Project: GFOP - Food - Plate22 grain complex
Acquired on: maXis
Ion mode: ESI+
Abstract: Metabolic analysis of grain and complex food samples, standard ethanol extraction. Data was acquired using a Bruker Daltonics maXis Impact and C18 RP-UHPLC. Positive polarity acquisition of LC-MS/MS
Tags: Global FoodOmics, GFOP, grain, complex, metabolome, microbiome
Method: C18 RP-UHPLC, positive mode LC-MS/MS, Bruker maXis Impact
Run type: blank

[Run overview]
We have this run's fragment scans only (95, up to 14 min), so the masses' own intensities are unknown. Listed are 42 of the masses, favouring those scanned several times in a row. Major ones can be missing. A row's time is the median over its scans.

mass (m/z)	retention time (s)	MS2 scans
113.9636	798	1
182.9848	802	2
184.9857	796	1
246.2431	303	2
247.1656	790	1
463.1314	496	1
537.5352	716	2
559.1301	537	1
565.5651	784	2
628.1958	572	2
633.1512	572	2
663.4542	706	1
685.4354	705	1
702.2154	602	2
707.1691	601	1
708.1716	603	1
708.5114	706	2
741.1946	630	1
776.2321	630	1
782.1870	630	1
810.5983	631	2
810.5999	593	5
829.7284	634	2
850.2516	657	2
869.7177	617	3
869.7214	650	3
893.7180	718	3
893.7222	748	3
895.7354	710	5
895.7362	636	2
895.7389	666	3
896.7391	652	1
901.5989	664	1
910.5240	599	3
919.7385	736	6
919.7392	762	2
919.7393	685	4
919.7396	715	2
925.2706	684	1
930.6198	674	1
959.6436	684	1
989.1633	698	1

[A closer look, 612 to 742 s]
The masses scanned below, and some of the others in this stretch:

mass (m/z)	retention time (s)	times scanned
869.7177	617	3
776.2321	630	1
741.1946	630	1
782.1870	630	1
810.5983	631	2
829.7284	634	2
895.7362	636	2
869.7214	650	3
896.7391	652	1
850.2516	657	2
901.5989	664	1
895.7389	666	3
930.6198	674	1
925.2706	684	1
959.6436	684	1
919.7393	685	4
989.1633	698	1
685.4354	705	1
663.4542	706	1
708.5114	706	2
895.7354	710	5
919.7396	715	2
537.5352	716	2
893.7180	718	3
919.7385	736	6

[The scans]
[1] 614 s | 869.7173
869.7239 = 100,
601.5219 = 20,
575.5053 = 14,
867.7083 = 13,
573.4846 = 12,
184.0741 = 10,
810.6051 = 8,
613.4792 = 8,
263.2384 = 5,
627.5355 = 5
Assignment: No formula scored well. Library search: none.

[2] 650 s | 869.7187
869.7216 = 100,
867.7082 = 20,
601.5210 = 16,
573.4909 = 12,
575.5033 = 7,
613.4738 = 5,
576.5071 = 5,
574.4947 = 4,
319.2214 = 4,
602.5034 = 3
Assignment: Best ion formula, uncertain: C53H98NaO7+. Estimated probability 0.81. Likely class: Glycerolipids.
Assigned peaks: 573.4909 C37H65O4+; 601.5210 C39H69O4+; 869.7216 precursor

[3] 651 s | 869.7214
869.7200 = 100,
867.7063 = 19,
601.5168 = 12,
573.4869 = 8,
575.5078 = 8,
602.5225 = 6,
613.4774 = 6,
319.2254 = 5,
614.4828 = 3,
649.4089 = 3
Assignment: Best ion formula, uncertain: C53H98NaO7+.

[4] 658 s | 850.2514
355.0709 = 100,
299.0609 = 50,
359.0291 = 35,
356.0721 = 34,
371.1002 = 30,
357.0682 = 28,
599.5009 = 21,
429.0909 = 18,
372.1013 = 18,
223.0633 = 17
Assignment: Reads as siloxane background ion. Estimated probability 0.95.

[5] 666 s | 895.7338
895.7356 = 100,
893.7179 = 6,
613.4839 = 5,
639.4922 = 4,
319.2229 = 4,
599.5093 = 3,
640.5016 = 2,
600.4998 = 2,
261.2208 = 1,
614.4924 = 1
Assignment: Best ion formula, uncertain: C55H100NaO7+.

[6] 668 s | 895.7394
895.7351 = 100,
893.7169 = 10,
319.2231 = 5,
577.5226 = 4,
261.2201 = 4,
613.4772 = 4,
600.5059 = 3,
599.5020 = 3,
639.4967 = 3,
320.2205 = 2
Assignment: Best ion formula, uncertain: C55H100NaO7+. This scan alone may not settle the call.

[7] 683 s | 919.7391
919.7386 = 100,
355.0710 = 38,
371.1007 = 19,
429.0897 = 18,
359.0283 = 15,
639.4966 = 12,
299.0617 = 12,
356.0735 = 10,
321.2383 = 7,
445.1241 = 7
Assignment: Reads as siloxane background ion. Estimated probability 0.95.

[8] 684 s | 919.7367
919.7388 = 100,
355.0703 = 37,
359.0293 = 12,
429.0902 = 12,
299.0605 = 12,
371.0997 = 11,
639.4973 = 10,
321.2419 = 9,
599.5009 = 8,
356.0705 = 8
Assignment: Reads as siloxane background ion. Estimated probability 0.95.

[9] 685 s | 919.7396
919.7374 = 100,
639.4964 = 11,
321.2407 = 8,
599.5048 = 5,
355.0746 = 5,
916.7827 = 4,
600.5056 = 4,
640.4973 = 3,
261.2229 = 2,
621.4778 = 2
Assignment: Reads as siloxane background ion. This scan alone may not settle the call. Estimated probability 0.93.

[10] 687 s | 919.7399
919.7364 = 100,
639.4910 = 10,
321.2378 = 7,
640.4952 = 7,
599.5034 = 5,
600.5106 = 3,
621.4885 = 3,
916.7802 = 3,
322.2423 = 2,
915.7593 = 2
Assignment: Reads as siloxane background ion. This scan alone may not settle the call. Estimated probability 0.93.

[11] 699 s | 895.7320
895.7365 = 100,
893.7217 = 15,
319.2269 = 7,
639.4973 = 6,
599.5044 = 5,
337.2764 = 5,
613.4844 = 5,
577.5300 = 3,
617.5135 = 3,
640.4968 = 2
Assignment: Best ion formula, uncertain: C55H100NaO7+. Estimated probability 0.89. Likely class: Glycerolipids.
Assigned peaks: 319.2269 C20H31O3+; 577.5300 C39H70NaO+; 599.5044 C39H67O4+; 613.4844 C39H65O5+; 639.4973 C39H68NaO5+; 895.7365 precursor

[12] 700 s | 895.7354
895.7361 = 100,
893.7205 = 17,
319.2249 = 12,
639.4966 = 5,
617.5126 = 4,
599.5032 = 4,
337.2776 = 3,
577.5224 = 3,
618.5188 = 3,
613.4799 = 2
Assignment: Best ion formula, uncertain: C55H100NaO7+. Estimated probability 0.89. Likely class: Glycerolipids.
Assigned peaks: 319.2249 C18H32NaO3+; 639.4966 C39H68NaO5+; 895.7361 precursor

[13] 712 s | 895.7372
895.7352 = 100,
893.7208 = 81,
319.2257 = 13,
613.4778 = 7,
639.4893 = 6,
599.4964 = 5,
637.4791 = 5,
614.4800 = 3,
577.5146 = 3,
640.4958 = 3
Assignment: Best ion formula, uncertain: C55H100NaO7+.

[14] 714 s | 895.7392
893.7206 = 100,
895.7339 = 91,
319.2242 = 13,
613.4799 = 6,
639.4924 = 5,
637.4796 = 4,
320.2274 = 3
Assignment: Best ion formula, uncertain: C55H100NaO7+.

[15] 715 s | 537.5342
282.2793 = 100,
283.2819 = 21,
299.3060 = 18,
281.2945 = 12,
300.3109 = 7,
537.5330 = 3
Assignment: Tentatively N-[2-(hexadecanoylamino)ethyl]hexadecanamide, CCCCCCCCCCCCCCCC(=O)NCCNC(=O)CCCCCCCCCCCCCCC or a related isomer (C34H68N2O2, [M+H]+). Estimated probability 0.68. Likely class: Fatty Acyls.
Assigned peaks: 281.2945 C18H37N2+; 282.2793 C18H36NO+; 299.3060 C18H39N2O+; 537.5330 precursor

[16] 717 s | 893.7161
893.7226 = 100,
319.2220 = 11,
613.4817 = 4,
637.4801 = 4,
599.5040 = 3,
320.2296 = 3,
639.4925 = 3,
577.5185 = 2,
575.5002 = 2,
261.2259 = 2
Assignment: Best ion formula, uncertain: C55H98NaO7+.

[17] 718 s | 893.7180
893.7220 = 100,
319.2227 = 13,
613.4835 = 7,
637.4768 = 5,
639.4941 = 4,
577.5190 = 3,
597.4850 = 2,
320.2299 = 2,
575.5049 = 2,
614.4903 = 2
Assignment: Best ion formula, uncertain: C55H98NaO7+.

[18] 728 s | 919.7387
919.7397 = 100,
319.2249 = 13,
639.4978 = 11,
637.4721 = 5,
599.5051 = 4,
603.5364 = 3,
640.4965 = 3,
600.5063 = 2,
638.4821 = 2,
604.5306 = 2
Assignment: Best ion formula, uncertain: C57H100NaO7+.
Assigned peaks: 319.2249 C18H32NaO3+; 599.5051 C39H67O4+; 603.5364 C39H71O4+; 919.7397 precursor

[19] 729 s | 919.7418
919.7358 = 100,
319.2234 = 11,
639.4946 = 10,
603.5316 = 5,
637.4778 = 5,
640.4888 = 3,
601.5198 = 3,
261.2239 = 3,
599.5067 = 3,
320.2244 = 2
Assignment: Best ion formula, uncertain: C57H100NaO7+.
Assigned peaks: 319.2234 C18H32NaO3+; 599.5067 C39H67O4+; 603.5316 C37H72NaO4+; 637.4778 C39H66NaO5+; 639.4946 C39H68NaO5+; 919.7358 precursor

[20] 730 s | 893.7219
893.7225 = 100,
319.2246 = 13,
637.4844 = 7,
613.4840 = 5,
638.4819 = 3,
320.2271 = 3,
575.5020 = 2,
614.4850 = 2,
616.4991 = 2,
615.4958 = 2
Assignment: Best ion formula, uncertain: C55H98NaO7+.
Assigned peaks: 319.2246 C18H32NaO3+; 613.4840 C39H65O5+; 893.7225 precursor

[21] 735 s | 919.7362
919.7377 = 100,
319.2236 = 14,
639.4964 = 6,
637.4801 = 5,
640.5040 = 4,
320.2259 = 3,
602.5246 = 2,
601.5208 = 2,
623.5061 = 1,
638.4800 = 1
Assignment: Best ion formula, uncertain: C57H100NaO7+.
Assigned peaks: 319.2236 C18H32NaO3+; 601.5208 C39H69O4+; 623.5061 C41H67O4+; 919.7377 precursor

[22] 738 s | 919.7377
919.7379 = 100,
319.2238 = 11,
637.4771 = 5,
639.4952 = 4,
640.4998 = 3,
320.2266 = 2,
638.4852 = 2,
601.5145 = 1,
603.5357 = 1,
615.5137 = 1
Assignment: Best ion formula, uncertain: C57H100NaO7+.
Assigned peaks: 319.2238 C18H32NaO3+; 601.5145 C37H70NaO4+; 603.5357 C39H71O4+; 615.5137 C41H68NaO2+; 638.4852 C39H67NaO5+•; 639.4952 C39H68NaO5+; 919.7379 precursor

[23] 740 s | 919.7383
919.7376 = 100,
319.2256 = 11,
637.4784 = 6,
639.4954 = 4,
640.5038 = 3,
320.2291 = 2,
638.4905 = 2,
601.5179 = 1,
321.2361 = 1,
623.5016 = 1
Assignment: Best ion formula, uncertain: C57H100NaO7+.
Assigned peaks: 637.4784 C39H66NaO5+; 919.7376 precursor

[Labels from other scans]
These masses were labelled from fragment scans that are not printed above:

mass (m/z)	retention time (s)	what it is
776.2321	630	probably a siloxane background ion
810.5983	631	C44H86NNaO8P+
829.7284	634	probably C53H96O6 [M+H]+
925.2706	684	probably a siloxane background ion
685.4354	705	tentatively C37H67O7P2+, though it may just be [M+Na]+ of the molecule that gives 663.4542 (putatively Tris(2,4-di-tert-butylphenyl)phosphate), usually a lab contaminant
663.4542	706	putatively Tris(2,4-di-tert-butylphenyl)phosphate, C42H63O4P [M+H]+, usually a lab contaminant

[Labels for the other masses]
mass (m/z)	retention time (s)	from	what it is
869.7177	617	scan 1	unknown
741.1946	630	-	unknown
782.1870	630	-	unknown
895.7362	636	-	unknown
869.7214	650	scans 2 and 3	tentatively C53H98NaO7+
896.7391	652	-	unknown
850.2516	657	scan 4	probably a siloxane background ion
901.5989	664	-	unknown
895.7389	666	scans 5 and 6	tentatively C55H100NaO7+
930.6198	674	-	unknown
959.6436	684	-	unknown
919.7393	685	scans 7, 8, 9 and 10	probably a siloxane background ion
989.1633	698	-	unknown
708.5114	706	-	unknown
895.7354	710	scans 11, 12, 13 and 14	tentatively C55H100NaO7+
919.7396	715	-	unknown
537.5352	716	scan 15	tentatively N-[2-(hexadecanoylamino)ethyl]hexadecanamide or an isomer, C34H68N2O2 [M+H]+, usually a lab contaminant
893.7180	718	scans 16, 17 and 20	tentatively C55H98NaO7+
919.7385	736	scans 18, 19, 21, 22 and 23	tentatively C57H100NaO7+